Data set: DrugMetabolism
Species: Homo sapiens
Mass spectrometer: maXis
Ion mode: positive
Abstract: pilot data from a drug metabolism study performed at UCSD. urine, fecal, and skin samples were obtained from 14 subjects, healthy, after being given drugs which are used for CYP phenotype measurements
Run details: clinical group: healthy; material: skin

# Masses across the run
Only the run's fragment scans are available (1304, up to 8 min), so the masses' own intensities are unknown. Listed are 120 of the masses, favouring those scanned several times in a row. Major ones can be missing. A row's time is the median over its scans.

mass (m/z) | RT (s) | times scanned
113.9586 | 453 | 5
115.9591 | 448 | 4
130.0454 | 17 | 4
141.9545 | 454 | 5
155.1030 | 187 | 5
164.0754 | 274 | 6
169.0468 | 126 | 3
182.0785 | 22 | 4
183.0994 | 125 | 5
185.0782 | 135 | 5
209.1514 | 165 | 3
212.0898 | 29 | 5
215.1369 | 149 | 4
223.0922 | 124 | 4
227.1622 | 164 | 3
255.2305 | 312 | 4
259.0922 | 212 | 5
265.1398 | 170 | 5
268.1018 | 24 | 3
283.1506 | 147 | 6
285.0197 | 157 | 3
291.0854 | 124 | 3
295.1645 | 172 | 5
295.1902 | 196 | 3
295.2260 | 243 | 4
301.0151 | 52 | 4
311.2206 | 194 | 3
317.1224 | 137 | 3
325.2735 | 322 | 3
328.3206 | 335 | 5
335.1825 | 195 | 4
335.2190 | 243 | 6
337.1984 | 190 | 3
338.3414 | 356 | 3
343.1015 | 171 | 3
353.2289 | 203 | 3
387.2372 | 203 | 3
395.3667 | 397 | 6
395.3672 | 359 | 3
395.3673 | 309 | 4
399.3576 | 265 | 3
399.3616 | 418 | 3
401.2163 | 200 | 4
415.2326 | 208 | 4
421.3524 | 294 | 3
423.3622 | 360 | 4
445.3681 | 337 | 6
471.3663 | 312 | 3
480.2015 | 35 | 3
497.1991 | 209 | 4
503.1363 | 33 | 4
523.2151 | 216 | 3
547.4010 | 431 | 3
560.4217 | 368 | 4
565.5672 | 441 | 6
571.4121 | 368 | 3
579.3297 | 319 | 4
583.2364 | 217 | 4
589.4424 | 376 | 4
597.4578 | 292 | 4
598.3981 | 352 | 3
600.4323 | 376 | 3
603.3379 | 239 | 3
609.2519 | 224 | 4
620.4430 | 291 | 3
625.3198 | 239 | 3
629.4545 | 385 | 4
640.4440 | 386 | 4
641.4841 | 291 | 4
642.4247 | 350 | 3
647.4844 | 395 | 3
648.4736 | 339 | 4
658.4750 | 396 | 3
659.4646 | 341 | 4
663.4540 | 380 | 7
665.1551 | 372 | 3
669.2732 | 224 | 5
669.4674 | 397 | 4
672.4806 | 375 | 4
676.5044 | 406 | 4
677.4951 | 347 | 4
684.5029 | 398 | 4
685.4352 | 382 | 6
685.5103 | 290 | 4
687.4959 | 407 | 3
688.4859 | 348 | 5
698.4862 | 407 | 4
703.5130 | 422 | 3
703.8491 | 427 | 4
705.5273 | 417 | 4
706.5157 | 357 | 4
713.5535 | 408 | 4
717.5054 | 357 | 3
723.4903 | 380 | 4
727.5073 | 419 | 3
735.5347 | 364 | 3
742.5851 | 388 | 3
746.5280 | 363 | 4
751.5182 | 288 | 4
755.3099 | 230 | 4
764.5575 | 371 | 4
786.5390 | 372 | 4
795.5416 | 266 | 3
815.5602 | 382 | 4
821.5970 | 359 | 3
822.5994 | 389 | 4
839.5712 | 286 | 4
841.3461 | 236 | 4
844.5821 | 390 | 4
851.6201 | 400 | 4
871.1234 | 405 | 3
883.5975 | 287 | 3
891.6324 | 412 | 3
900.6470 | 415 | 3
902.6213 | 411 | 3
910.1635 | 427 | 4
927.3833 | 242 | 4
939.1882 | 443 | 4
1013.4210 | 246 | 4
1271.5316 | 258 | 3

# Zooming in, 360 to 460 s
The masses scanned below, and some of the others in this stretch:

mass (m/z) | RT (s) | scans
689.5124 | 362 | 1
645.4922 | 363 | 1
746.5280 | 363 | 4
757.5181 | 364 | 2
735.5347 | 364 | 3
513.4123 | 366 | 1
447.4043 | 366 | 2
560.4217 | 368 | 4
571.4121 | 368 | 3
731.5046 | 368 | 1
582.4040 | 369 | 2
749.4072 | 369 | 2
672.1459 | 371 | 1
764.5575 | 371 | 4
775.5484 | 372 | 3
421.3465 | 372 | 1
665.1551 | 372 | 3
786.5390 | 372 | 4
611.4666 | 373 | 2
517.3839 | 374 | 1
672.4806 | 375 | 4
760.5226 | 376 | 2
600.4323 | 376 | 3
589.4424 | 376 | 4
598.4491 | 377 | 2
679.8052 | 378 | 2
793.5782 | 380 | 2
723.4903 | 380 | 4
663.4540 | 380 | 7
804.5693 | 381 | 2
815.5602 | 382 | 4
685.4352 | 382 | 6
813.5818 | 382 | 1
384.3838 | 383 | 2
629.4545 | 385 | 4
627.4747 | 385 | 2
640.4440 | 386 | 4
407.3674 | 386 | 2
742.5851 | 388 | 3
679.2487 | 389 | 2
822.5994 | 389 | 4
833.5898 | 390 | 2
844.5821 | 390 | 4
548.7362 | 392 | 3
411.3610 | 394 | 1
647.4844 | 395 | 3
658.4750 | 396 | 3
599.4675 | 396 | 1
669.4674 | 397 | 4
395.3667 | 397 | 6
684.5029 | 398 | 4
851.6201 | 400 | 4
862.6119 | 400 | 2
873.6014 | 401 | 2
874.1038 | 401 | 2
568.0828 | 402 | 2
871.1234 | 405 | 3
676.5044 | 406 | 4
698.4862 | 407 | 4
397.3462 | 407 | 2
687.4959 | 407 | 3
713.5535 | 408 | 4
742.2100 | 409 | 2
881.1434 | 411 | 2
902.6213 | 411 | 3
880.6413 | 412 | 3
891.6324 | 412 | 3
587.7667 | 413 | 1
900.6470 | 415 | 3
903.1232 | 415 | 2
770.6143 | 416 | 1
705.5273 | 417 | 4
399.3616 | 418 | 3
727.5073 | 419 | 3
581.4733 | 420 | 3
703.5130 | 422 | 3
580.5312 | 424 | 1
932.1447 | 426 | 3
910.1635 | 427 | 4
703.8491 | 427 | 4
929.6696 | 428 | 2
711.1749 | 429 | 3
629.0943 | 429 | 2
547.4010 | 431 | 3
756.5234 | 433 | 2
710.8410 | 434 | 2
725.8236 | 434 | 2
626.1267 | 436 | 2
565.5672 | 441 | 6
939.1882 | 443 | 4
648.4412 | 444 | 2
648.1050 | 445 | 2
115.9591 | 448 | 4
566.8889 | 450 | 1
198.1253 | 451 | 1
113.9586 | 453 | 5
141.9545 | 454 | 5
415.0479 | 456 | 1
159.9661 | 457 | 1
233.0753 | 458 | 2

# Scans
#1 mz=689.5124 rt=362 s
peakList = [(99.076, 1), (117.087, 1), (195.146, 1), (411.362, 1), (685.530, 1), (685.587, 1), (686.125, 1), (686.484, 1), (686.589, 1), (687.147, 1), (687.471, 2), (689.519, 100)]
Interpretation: Tentative composition C36H74NaO10+. This ion alone may not settle the call.

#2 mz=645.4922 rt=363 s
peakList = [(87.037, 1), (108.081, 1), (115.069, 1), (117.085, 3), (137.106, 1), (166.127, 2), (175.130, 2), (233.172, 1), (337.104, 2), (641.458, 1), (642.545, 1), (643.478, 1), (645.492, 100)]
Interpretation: The ion is C34H70NaO9+. This ion alone may not settle the call.

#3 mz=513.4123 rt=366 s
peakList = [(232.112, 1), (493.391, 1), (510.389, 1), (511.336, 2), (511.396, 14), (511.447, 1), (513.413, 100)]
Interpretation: Tentative composition C28H58NaO6+. This ion alone may not settle the call.

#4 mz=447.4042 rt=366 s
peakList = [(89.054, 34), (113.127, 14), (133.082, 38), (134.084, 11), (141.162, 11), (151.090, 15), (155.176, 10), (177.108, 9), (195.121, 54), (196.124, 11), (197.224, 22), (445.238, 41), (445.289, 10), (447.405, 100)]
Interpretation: C26H55O5+; most likely C26H54O5 as [M+H]+. No structure assigned.

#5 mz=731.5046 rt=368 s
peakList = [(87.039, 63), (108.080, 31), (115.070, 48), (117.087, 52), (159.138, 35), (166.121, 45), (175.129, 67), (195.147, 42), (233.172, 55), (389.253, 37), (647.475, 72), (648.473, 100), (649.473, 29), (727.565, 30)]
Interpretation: Tentative composition C41H73NaO7P+. This ion alone may not settle the call.

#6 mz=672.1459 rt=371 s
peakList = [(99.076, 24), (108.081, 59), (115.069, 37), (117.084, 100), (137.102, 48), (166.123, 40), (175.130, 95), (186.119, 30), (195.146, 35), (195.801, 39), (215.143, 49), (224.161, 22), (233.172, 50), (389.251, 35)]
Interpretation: By mass alone: 108.081 C7H10N+. No formula scored well. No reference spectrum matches.

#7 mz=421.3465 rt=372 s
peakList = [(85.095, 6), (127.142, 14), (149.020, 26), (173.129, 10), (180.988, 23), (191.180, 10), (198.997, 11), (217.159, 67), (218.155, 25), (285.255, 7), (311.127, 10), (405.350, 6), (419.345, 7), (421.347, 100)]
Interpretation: Tentative composition C30H45O+. A better scan would help confirm this.

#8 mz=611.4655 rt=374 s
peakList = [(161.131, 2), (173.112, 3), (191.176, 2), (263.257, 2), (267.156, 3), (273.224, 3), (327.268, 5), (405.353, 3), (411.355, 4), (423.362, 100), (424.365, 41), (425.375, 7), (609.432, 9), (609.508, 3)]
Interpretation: C39H63O5+; most likely C39H62O5 as [M+H]+. No structure assigned. A better scan would help confirm this.

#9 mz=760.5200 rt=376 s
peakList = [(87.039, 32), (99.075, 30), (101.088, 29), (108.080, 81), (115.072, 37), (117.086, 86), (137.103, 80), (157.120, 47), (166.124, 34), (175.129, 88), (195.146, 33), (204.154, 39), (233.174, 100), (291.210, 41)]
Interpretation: Tentative composition C42H76NNaO7P+. This ion alone may not settle the call.

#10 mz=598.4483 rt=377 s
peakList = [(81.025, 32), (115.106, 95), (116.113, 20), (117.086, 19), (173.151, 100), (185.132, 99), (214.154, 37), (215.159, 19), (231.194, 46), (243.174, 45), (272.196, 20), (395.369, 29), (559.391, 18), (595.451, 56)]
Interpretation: Neutral losses: C8H13NO5 to 395.369. Tentative composition C30H64NO10+. A better scan would help confirm this. Some main peaks are unassigned, so the spectrum may be mixed.

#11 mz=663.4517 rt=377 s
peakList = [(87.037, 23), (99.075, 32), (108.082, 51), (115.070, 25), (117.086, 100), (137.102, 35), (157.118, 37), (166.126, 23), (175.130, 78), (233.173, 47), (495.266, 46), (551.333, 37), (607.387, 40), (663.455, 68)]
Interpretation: Neutral losses: C4H8 to 607.387. The ion is C42H64O4P+. A better scan would help confirm this. Some main peaks are unassigned, so the spectrum may be mixed.

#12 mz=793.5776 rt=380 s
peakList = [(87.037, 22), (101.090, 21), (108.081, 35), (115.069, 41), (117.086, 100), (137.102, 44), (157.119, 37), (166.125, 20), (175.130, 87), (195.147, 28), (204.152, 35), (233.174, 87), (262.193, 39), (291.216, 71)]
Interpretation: Tentative composition C44H83NaO8P+. This ion alone may not settle the call.

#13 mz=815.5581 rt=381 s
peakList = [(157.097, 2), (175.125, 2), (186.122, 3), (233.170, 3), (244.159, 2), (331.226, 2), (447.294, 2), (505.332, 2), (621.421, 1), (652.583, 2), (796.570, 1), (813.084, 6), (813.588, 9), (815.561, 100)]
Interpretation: Tentative composition C46H81NaO8P+. This ion alone may not settle the call.

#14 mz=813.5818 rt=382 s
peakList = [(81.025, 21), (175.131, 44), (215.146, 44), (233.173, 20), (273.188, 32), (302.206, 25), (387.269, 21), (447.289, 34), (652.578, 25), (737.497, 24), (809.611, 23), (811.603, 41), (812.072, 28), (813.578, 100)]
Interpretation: Tentative composition C47H83NaO7P+. This ion alone may not settle the call.

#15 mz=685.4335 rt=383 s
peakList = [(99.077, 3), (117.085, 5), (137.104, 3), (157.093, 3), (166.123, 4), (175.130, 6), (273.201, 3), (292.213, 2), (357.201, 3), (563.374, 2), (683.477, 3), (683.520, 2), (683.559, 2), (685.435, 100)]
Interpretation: The ion is C42H63NaO4P+. This ion alone may not settle the call.

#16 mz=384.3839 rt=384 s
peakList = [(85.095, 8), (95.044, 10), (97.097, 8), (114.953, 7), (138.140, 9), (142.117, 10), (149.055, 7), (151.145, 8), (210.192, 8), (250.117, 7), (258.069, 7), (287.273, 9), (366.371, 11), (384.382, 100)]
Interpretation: Neutral losses: H2O to 366.371. Tentative composition C24H50NO2+.

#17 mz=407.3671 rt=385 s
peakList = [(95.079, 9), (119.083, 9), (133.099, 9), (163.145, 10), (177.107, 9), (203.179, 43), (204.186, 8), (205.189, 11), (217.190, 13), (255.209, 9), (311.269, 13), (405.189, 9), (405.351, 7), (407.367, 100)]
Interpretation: The ion is C30H47+. A better scan would help confirm this.

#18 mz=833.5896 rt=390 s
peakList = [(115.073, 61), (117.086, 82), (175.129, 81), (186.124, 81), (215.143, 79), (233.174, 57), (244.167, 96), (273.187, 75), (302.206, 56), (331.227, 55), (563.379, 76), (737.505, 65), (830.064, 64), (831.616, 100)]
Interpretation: Tentative composition C48H83NO8P+. What was isolated is the M+1 isotope of that ion.

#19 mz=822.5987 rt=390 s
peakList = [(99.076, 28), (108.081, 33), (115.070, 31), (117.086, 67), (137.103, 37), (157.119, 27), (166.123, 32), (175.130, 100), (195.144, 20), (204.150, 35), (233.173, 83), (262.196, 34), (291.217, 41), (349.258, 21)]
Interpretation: By mass alone: 166.123 C10H16NO+, 108.081 C7H10N+. No formula scored well. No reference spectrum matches.

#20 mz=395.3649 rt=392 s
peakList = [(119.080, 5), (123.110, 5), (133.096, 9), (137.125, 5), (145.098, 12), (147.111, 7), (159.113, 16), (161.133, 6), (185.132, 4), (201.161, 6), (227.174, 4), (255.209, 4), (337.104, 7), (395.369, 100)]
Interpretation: Tentative composition C29H47+. A better scan would help confirm this.

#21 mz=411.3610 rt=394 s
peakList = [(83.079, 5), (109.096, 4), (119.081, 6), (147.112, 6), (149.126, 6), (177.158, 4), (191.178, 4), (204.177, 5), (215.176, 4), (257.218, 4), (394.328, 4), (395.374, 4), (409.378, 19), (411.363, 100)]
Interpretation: Tentative composition C29H47O+. A better scan would help confirm this.

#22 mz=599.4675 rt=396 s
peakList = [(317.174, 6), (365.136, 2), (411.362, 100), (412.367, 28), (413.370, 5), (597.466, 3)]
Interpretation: Peaks explained: 411.362 C29H47O+, 317.174 C19H25O4+. C38H63O5+; most likely C38H62O5 as [M+H]+. No structure assigned.
Ranked candidates for C38H62O5 [M+H]+: 15% CCC(CCC(C)C1CCC2C3C(=O)C=C4CC(OC(=O)CCCCCCCC(=O)O)CCC4(C)C3CCC12C)C(C)C (in silico); 85% none of these

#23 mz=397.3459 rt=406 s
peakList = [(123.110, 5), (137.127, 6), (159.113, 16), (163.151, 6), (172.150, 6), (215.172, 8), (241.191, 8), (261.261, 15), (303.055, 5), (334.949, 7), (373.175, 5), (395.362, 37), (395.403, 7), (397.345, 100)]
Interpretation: Tentative composition C28H45O+. A better scan would help confirm this.

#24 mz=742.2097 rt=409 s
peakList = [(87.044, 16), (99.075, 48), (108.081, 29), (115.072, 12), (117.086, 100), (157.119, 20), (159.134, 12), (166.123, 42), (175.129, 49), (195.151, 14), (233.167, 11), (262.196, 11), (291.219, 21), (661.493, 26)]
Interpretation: By mass alone: 166.123 C10H16NO+, 108.081 C7H10N+, 87.044 C4H7O2+. No formula scored well. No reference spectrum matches.

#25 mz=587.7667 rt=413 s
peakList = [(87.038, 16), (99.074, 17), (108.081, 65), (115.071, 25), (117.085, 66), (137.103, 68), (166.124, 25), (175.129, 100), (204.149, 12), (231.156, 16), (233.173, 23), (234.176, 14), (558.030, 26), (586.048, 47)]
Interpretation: By mass alone: 108.081 C7H10N+. No formula scored well. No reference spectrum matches.

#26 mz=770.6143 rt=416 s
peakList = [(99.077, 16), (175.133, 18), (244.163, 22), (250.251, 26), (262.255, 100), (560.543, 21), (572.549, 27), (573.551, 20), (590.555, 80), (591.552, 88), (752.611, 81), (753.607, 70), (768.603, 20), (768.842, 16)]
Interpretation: Fragment formulas: 591.552 C42H71O+, 560.543 C37H70NO2+, 262.255 C18H32N+, 250.251 C17H32N+, 175.133 C9H19O3+. Probably HexCer 38:2;O3, C44H83NO9, as [M+H]+.

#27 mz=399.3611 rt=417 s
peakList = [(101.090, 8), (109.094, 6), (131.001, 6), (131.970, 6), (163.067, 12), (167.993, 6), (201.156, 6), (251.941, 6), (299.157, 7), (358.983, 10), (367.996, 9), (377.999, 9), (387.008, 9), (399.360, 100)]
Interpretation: Tentative composition C28H47O+. A better scan would help confirm this.

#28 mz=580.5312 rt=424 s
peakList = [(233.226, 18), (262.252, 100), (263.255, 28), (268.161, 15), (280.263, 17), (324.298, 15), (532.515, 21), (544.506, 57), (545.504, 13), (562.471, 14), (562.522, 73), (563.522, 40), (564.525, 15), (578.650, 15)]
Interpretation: Neutral losses: H2O to 562.522, 2 H2O to 544.506. Fragment formulas: 562.522 C36H68NO3+, 544.506 C36H66NO2+, 262.252 C18H32N+, 233.226 C17H29+. Probably Cer 36:2;O3, C36H69NO4, as [M+H]+.

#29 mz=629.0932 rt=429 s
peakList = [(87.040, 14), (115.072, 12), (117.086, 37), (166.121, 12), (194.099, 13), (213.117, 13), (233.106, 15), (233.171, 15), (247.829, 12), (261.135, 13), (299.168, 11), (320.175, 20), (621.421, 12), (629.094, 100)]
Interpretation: No formula scored well. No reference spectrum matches.

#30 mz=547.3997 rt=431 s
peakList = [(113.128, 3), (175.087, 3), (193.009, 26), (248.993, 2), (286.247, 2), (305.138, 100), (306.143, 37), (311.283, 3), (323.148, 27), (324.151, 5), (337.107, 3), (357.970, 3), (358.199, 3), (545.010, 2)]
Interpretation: Assigned ions: 323.148 C17H23O6+, 305.138 C17H21O5+. C33H55O6+; most likely C33H54O6 as [M+H]+. No structure assigned.
Ranked candidates for C33H54O6 [M+H]+: 27% Tris(2-ethylhexyl)trimellitate, CCCCC(CC)COC(=O)c1ccc(C(=O)OCC(CC)CCCC)c(C(=O)OCC(CC)CCCC)c1; 19% trioctyl benzene-1,2,4-tricarboxylate, CCCCCCCCOC(=O)c1ccc(C(=O)OCCCCCCCC)c(C(=O)OCCCCCCCC)c1; 5% tris(6-methylheptyl) benzene-1,2,4-tricarboxylate, CC(C)CCCCCOC(=O)c1ccc(C(=O)OCCCCCC(C)C)c(C(=O)OCCCCCC(C)C)c1; 4% trioctan-2-yl benzene-1,2,4-tricarboxylate, CCCCCCC(C)OC(=O)c1ccc(C(=O)OC(C)CCCCCC)c(C(=O)OC(C)CCCCCC)c1; 45% none of these

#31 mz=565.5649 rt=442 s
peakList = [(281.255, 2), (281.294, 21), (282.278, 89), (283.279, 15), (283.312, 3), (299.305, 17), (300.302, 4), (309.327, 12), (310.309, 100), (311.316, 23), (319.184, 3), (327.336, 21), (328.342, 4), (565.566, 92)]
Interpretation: Assigned product ions: 327.336 C20H43N2O+, 310.309 C20H40NO+, 282.278 C18H36NO+, 281.294 C18H37N2+. Likely N-[2-(hexadecanoylamino)ethyl]octadecanamide, CCCCCCCCCCCCCCCCCC(=O)NCCNC(=O)CCCCCCCCCCCCCCC or a close isomer (C36H72N2O2, [M+H]+). Class: Fatty Acyls.

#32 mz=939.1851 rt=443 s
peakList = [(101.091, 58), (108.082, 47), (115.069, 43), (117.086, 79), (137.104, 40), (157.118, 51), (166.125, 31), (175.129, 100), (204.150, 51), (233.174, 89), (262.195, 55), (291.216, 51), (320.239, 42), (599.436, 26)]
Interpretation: By mass alone: 108.082 C7H10N+. No formula scored well. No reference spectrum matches.

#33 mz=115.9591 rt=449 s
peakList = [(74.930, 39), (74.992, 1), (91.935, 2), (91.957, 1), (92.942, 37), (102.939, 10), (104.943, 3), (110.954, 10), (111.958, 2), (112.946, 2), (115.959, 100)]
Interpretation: Likely inorganic or metal-containing ion.

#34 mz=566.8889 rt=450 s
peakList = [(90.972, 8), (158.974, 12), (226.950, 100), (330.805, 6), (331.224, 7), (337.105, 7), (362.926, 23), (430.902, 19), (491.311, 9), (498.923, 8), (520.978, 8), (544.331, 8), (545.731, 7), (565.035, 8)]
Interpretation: Likely salt cluster ion. A better scan would help confirm this.

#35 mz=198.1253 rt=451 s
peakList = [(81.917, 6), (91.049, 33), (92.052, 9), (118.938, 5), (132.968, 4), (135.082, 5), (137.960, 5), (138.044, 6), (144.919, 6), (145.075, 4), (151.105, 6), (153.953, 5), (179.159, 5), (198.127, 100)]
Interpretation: The ion is C14H16N+. A better scan would help confirm this.

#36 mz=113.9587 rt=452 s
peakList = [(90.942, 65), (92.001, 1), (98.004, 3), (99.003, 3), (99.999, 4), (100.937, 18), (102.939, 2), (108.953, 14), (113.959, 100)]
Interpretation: Likely inorganic or metal-containing ion. A better scan would help confirm this.

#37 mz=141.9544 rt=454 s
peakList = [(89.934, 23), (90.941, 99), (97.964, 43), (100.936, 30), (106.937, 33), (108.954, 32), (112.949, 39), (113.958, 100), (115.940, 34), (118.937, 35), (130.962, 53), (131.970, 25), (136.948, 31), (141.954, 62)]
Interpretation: Likely inorganic or metal-containing ion.

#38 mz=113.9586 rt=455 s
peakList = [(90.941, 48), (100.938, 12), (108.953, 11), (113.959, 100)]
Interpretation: Likely inorganic or metal-containing ion. A better scan would help confirm this.

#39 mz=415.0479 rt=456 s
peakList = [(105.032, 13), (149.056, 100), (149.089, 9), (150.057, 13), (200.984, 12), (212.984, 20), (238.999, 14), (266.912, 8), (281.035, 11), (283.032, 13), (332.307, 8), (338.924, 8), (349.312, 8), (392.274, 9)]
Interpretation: Peaks explained: 149.056 C4H9N2O4+, 105.032 C7H5O+. Tentative composition C15H16ClN4O6S+.
Ranked candidates for C15H15ClN4O6S [M+H]+: 47% CCOC(=O)c1ccccc1S(=O)(=O)NC(=O)Nc1nc(Cl)cc(OC)n1; 53% none of these

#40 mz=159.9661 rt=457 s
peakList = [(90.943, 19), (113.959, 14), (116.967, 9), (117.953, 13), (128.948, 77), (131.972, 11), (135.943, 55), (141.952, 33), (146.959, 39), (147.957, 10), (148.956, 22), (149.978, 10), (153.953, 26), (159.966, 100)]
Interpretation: Likely inorganic or metal-containing ion. A better scan would help confirm this.

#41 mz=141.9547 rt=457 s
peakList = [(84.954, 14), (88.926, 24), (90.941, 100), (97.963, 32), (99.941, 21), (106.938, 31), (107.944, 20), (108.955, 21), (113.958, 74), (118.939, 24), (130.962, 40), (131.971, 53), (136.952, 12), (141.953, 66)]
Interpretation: Likely inorganic or metal-containing ion.

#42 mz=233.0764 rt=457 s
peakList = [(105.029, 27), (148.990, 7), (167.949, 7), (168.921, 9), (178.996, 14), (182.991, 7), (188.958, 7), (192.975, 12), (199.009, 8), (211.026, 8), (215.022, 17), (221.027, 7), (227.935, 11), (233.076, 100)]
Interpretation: Tentative composition C11H14NaO4+. The call may need more than this one scan.

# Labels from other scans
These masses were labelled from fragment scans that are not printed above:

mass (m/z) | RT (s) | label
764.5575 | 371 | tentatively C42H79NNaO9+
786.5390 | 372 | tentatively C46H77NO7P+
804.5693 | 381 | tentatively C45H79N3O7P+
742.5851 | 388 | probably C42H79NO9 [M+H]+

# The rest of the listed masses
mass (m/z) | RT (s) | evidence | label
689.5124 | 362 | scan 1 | tentatively C36H74NaO10+
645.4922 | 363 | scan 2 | probably C34H70NaO9+
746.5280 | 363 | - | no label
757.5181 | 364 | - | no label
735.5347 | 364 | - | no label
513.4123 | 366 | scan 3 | tentatively C28H58NaO6+
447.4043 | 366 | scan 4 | probably C26H54O5 [M+H]+
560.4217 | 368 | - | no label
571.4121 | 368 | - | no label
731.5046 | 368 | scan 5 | tentatively C41H73NaO7P+
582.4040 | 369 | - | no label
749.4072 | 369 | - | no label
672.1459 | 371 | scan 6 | no label
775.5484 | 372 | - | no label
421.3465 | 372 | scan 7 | tentatively C30H45O+
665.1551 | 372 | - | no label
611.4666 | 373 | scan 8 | probably C39H62O5 [M+H]+
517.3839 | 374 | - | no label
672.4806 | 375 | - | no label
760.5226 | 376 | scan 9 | tentatively C42H76NNaO7P+
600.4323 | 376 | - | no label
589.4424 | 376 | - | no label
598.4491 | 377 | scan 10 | tentatively C30H64NO10+ (the spectrum may be mixed)
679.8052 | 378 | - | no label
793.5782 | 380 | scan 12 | tentatively C44H83NaO8P+
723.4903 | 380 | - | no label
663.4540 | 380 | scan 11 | probably C42H64O4P+ (the spectrum may be mixed)
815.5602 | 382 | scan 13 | tentatively C46H81NaO8P+
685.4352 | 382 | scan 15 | probably C42H63NaO4P+
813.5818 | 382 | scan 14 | tentatively C47H83NaO7P+
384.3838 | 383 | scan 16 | tentatively C24H50NO2+
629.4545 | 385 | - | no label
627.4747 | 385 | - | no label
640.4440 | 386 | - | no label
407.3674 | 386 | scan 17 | probably C30H47+
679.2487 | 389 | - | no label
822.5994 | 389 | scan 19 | no label
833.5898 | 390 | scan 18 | perhaps an isotope peak of C48H83NO8P+
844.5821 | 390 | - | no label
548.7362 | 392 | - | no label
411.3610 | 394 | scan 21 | tentatively C29H47O+
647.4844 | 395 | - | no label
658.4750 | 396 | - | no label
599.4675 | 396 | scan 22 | probably C38H62O5 [M+H]+
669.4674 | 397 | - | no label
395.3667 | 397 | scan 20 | tentatively C29H47+
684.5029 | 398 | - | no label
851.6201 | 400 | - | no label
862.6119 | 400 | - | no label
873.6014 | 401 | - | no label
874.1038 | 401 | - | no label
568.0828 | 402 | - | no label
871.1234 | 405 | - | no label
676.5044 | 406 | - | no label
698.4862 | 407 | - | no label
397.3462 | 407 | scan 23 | tentatively C28H45O+
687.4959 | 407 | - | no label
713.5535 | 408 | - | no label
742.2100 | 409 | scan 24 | no label
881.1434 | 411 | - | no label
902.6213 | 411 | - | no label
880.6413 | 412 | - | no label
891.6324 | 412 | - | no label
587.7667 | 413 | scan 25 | no label
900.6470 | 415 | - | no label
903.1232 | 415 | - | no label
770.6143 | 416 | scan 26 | likely HexCer 38:2;O3, C44H83NO9 [M+H]+
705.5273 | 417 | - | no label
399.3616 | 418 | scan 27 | tentatively C28H47O+
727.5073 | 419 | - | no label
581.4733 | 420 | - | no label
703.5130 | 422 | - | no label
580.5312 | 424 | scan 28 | likely Cer 36:2;O3, C36H69NO4 [M+H]+
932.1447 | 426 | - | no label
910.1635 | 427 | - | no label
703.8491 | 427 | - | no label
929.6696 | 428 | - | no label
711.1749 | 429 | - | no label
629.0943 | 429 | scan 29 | no label
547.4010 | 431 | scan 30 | probably C33H54O6 [M+H]+
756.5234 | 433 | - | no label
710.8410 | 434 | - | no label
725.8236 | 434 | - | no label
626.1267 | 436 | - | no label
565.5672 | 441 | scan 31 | likely N-[2-(hexadecanoylamino)ethyl]octadecanamide or an isomer, C36H72N2O2 [M+H]+, usually a lab contaminant
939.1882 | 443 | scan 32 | no label
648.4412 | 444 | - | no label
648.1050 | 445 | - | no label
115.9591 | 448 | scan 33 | probably an inorganic or metal-containing ion
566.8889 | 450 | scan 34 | probably a salt cluster ion
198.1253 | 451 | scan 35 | probably C14H16N+
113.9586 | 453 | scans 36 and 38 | probably an inorganic or metal-containing ion
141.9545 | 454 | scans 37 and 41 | probably an inorganic or metal-containing ion
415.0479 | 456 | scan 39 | tentatively C15H16ClN4O6S+
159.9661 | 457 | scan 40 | probably an inorganic or metal-containing ion
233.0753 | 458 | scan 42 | tentatively C11H14NaO4+